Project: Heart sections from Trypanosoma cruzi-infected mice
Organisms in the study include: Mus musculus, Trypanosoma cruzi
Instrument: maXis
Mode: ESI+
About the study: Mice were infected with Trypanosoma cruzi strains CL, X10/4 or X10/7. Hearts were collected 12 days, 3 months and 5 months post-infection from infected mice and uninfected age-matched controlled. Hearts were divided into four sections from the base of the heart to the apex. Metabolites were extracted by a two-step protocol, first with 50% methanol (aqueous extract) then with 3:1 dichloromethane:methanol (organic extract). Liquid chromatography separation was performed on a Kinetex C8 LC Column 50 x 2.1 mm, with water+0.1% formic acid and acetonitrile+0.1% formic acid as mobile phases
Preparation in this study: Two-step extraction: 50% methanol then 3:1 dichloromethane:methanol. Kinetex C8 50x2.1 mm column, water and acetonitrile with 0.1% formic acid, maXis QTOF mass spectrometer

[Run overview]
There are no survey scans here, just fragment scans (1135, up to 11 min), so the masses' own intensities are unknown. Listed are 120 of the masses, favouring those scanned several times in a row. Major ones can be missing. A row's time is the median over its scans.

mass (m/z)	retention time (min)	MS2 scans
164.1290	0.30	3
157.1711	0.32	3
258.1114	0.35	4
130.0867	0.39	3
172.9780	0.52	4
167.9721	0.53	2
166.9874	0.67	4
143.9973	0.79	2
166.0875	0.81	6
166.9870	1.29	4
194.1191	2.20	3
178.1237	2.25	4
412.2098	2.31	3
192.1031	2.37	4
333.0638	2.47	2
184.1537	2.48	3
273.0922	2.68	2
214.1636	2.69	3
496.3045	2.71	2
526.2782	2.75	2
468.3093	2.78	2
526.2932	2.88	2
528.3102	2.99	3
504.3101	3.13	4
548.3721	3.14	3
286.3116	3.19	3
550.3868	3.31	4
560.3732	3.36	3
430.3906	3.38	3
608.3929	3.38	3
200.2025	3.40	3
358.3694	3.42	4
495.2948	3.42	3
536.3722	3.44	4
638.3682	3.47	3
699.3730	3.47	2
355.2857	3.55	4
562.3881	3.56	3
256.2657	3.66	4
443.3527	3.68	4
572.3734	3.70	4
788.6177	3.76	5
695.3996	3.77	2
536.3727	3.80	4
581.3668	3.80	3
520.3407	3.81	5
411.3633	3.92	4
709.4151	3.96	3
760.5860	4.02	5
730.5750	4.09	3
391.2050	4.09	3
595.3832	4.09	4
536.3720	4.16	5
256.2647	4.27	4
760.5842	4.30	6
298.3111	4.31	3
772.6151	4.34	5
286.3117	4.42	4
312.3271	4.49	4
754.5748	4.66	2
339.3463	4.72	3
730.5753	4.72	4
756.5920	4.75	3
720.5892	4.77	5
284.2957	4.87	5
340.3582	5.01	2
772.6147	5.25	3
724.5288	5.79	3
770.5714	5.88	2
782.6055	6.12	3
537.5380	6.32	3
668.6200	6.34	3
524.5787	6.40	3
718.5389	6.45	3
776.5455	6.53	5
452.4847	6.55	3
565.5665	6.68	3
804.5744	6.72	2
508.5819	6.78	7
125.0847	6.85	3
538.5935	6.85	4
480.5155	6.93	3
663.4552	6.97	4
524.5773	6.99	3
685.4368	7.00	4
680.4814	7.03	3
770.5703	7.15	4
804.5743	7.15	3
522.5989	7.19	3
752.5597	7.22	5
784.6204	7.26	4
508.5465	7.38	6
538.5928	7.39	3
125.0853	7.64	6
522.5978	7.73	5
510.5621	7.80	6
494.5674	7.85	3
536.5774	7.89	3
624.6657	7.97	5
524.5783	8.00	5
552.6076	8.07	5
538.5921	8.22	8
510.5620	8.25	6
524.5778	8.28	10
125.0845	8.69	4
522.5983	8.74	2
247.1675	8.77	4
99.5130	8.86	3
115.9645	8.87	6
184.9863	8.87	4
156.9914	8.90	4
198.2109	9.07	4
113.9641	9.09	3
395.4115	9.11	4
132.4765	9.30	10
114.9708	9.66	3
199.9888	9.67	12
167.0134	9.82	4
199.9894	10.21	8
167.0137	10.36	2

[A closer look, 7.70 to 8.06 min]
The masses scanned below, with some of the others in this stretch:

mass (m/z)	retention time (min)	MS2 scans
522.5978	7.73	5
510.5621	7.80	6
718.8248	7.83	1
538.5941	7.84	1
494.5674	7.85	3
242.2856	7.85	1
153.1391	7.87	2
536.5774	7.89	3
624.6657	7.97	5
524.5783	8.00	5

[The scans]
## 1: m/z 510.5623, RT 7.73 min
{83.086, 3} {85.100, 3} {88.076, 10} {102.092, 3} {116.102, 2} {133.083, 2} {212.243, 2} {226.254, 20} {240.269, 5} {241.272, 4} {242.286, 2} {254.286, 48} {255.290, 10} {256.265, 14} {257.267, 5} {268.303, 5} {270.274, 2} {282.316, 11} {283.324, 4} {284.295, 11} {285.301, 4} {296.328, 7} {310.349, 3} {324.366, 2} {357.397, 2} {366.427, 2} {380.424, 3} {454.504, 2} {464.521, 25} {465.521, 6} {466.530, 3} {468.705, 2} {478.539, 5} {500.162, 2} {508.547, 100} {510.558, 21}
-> Composition C34H72NO+; not identified further. This scan alone may not settle the call.
Fragment ions:
  88.076 = C4H10NO+
  226.254 = C15H32N+
  240.269 = C16H34N+
  254.286 = C17H36N+
  256.265 = C16H34NO+
  268.303 = C18H38N+
  282.316 = C19H40N+
  284.295 = C18H38NO+
  464.521 = C32H66N+ loss of C2H6O
  478.539 = C33H68N+ loss of CH4O
  510.558 = C34H72NO+ (precursor)
Structure candidates for C34H71NO [M+H]+, most likely first:
  0.13 CCCCCCCCCCCCCCCCCC[NH+]([O-])CCCCCCCCCCCCCCCC (in silico)
  0.03 N-ethyl-N-hexadecylhexadecan-1-amine oxide, CCCCCCCCCCCCCCCC[N+]([O-])(CC)CCCCCCCCCCCCCCCC
  0.84 other

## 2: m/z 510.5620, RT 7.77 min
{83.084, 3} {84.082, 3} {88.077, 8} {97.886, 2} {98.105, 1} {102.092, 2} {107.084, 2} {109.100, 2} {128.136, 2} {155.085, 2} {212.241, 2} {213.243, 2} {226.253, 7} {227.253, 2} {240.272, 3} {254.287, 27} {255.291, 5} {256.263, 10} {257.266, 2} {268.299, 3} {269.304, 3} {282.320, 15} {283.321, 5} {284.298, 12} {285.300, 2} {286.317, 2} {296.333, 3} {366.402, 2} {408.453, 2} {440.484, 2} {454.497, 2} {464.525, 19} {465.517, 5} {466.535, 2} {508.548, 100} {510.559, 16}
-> Composition C34H72NO+; not identified further.

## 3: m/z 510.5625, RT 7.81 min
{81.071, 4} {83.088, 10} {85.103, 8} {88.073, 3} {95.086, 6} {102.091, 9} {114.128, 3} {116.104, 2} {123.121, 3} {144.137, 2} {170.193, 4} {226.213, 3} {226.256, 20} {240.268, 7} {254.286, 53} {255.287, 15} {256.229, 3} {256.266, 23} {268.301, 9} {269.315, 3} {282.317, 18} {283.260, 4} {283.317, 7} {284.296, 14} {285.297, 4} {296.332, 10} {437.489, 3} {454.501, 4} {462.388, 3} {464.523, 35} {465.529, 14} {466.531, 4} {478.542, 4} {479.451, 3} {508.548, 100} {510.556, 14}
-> Composition C34H72NO+; not identified further. This scan alone may not settle the call.
Fragment ions:
  85.103 = C6H13+
  95.086 = C7H11+
  102.091 = C5H12NO+
  240.268 = C16H34N+
  254.286 = C17H36N+
  256.266 = C16H34NO+
  268.301 = C18H38N+
  282.317 = C19H40N+
  284.296 = C18H38NO+
  296.332 = C20H42N+
  464.523 = C32H66N+ loss of C2H6O
  510.556 = C34H72NO+ (precursor)
Structure candidates for C34H71NO [M+H]+, most likely first:
  0.13 CCCCCCCCCCCCCCCCCC[NH+]([O-])CCCCCCCCCCCCCCCC (in silico)
  0.03 N-ethyl-N-hexadecylhexadecan-1-amine oxide, CCCCCCCCCCCCCCCC[N+]([O-])(CC)CCCCCCCCCCCCCCCC
  0.84 other

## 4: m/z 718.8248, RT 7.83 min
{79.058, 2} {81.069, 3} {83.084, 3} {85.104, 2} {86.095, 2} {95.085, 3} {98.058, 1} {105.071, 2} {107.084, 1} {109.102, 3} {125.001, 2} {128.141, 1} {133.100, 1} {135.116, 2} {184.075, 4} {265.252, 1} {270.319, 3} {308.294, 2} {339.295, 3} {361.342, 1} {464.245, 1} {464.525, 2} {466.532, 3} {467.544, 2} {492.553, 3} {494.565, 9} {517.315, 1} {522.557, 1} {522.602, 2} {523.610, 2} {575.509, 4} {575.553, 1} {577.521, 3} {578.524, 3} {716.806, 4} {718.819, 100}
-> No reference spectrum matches. No formula scored well. Fragments with one fitting formula: 109.102 C8H13+, 86.095 C5H12N+, 83.084 C6H11+.

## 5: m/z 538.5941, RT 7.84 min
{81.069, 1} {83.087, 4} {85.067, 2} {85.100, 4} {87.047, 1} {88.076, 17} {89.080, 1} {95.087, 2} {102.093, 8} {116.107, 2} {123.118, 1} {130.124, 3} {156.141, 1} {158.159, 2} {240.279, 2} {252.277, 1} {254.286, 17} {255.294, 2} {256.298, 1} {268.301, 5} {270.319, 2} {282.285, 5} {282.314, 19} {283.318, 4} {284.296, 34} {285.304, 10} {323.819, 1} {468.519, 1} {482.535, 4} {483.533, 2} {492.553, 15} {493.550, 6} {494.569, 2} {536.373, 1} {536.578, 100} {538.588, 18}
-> Ion formula probably C36H76NO+. This scan alone may not settle the call.
Fragment ions:
  83.087 = C6H11+
  85.100 = C6H13+
  88.076 = C4H10NO+
  102.093 = C5H12NO+
  254.286 = C17H36N+
  268.301 = C18H38N+
  282.314 = C19H40N+
  284.296 = C18H38NO+
  492.553 = C34H70N+ loss of C2H6O
  538.588 = C36H76NO+ (precursor)

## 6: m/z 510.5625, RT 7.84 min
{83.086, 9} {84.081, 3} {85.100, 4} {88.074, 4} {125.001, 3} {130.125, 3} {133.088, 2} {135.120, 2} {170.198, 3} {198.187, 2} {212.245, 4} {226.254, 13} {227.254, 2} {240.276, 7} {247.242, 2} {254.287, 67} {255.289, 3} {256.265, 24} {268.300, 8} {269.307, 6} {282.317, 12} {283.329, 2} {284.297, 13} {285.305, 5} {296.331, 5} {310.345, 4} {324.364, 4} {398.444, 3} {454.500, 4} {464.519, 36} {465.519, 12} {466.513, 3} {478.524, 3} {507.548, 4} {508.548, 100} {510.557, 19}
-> Composition C34H72NO+; not identified further. This scan alone may not settle the call.
Fragment ions:
  83.086 = C6H11+
  85.100 = C6H13+
  88.074 = C4H10NO+
  226.254 = C15H32N+
  254.287 = C17H36N+
  256.265 = C16H34NO+
  268.300 = C18H38N+
  282.317 = C19H40N+
  284.297 = C18H38NO+
  296.331 = C20H42N+
  324.364 = C22H46N+
  464.519 = C32H66N+ loss of C2H6O
  510.557 = C34H72NO+ (precursor)
Structure candidates for C34H71NO [M+H]+, most likely first:
  0.13 CCCCCCCCCCCCCCCCCC[NH+]([O-])CCCCCCCCCCCCCCCC (in silico)
  0.03 N-ethyl-N-hexadecylhexadecan-1-amine oxide, CCCCCCCCCCCCCCCC[N+]([O-])(CC)CCCCCCCCCCCCCCCC
  0.84 other

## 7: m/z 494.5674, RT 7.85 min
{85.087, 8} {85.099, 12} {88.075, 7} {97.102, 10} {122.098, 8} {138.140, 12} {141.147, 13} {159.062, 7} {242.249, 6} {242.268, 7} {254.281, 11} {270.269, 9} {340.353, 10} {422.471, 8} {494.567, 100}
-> Ion formula probably C34H72N+. This scan alone may not settle the call.

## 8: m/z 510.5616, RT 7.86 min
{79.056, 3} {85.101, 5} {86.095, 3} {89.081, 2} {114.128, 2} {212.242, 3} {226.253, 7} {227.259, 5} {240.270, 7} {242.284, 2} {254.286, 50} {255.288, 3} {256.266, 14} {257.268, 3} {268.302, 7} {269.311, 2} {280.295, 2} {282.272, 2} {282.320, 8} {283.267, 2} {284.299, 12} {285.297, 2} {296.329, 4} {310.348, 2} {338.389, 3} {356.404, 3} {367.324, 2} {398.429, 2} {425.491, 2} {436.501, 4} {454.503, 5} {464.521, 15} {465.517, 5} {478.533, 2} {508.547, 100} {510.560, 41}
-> Composition C34H72NO+; not identified further.

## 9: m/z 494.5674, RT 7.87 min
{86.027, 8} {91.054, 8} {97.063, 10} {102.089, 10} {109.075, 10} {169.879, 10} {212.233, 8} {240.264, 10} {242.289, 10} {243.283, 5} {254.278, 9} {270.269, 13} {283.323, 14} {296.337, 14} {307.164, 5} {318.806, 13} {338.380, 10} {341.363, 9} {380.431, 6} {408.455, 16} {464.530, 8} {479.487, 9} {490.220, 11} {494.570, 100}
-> Ion formula probably C34H72N+. This scan alone may not settle the call.

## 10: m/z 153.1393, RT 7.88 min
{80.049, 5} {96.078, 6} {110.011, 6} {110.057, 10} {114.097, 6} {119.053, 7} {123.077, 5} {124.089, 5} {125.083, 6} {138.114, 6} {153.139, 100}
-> Ion formula probably C9H17N2+. This scan alone may not settle the call.

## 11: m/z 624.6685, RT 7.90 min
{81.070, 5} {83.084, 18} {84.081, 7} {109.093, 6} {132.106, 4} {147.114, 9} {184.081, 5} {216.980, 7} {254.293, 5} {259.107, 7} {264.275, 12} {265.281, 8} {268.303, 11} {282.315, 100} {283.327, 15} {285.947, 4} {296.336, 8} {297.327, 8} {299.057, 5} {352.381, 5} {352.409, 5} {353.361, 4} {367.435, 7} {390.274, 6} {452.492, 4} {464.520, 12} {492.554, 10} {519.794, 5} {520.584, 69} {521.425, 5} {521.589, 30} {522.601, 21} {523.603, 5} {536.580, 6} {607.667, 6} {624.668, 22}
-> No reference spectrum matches. Tentative formulas, best first: C41H86NO2+ 0.60. Under C41H86NO2+: peaks explained: 536.580 C36H74NO+, 522.601 C36H76N+, 520.584 C36H74N+, 492.554 C34H70N+, 464.520 C32H66N+, 282.315 C19H40N+, 268.303 C18H38N+, 84.081 C5H10N+, 83.084 C6H11+, 81.070 C6H9+.

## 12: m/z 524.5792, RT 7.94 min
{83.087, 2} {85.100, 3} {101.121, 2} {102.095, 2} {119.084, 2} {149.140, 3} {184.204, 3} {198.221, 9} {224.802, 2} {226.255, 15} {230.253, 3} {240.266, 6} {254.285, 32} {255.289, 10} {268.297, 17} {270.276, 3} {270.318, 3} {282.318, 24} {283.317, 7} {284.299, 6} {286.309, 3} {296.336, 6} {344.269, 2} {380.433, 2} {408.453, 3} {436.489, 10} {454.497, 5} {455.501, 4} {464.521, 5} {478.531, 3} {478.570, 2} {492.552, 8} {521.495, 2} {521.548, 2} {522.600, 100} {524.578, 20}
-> Composition C35H74NO+; not identified further.

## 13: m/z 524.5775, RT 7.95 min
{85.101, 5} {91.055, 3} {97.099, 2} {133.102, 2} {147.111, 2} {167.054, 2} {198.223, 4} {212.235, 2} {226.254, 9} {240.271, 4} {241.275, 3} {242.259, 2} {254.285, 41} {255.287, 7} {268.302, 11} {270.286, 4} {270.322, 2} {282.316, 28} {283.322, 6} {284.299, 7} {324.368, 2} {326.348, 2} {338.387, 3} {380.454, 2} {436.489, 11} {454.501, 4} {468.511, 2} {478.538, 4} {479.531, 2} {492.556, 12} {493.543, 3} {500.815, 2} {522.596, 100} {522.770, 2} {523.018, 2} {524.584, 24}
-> Composition C35H74NO+; not identified further.
Fragment ions:
  85.101 = C6H13+
  226.254 = C15H32N+
  240.271 = C16H34N+
  254.285 = C17H36N+
  268.302 = C18H38N+
  282.316 = C19H40N+
  436.489 = C30H62N+ loss of C5H12O
  454.501 = C30H64NO+ loss of C5H10
  492.556 = C34H70N+ loss of CH4O

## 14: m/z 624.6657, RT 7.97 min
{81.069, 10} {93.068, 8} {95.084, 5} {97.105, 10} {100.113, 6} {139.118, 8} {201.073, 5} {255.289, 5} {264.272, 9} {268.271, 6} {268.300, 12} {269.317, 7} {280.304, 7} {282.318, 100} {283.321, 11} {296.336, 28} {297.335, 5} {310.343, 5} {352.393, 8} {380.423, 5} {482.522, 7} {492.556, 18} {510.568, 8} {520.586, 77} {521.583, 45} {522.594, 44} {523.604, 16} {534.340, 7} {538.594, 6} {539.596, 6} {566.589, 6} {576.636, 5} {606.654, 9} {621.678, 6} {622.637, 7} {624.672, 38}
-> Ion formula probably C41H86NO2+.
Fragment ions:
  81.069 = C6H9+
  95.084 = C7H11+
  100.113 = C6H14N+
  264.272 = C18H34N+
  268.300 = C18H38N+
  282.318 = C19H40N+
  352.393 = C24H50N+
  380.423 = C26H54N+
  492.556 = C34H70N+
  520.586 = C36H74N+
  522.594 = C36H76N+
  538.594 = C36H76NO+ loss of C5H10O
  566.589 = C37H76NO2+ loss of C4H10
  606.654 = C41H84NO+ loss of H2O
  624.672 = C41H86NO2+ (precursor)

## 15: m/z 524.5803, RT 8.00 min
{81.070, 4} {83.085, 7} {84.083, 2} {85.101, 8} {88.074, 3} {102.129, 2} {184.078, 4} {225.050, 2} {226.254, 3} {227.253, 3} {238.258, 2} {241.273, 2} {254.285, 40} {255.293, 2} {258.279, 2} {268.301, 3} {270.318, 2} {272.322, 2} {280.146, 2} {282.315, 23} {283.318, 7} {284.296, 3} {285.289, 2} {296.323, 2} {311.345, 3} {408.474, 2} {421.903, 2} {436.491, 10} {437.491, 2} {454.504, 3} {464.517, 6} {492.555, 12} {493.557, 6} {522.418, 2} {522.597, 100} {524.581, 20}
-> Composition C35H74NO+; not identified further.

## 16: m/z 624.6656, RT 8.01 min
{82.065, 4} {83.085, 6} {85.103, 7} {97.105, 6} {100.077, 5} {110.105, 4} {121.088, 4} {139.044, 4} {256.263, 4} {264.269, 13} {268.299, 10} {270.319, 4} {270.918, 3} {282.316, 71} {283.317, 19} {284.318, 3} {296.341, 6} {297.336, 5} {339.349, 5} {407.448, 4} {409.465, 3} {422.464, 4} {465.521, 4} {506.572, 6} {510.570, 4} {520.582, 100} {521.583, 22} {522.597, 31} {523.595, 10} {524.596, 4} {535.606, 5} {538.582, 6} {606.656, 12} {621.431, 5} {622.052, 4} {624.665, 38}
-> Ion formula probably C41H86NO2+.
Fragment ions:
  82.065 = C5H8N+
  83.085 = C6H11+
  100.077 = C5H10NO+
  256.263 = C16H34NO+
  264.269 = C18H34N+
  268.299 = C18H38N+
  282.316 = C19H40N+
  506.572 = C35H72N+
  520.582 = C36H74N+
  522.597 = C36H76N+
  606.656 = C41H84NO+ loss of H2O
  624.665 = C41H86NO2+ (precursor)

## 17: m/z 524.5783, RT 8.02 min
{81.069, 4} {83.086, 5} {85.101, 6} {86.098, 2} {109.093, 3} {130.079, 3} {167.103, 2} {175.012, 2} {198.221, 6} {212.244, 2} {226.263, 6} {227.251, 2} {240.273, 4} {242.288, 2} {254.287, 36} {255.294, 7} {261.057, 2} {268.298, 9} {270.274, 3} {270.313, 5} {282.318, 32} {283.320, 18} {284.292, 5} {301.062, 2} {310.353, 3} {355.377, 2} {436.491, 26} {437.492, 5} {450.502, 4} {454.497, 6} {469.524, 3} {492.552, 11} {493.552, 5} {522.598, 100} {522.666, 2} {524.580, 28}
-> Composition C35H74NO+; not identified further.

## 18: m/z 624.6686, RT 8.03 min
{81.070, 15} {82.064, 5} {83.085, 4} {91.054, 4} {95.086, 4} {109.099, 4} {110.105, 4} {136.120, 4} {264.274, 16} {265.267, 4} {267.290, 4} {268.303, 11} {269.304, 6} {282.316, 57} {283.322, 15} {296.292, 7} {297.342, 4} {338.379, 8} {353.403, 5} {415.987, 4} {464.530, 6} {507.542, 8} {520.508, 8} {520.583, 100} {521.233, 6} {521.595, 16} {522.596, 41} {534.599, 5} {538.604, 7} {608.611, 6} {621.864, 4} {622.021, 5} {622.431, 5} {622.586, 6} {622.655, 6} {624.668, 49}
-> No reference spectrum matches. Tentative formulas, best first: C41H86NO2+ 0.67. Under C41H86NO2+: assigned ions: 534.599 C37H76N+, 522.596 C36H76N+, 520.583 C36H74N+, 338.379 C23H48N+, 296.292 C19H38NO+, 282.316 C19H40N+, 268.303 C18H38N+, 95.086 C7H11+, 83.085 C6H11+, 82.064 C5H8N+, 81.070 C6H9+.

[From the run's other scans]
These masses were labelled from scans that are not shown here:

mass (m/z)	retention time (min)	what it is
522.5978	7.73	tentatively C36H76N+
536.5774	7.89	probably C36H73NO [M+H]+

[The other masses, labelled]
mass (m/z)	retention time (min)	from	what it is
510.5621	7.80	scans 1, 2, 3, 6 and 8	probably C34H72NO+
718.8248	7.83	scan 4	not assigned
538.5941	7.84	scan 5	tentatively C36H76NO+
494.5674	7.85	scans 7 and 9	tentatively C34H72N+
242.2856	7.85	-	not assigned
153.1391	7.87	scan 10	tentatively C9H17N2+
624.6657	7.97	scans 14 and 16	tentatively C41H86NO2+
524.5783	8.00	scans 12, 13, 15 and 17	probably C35H74NO+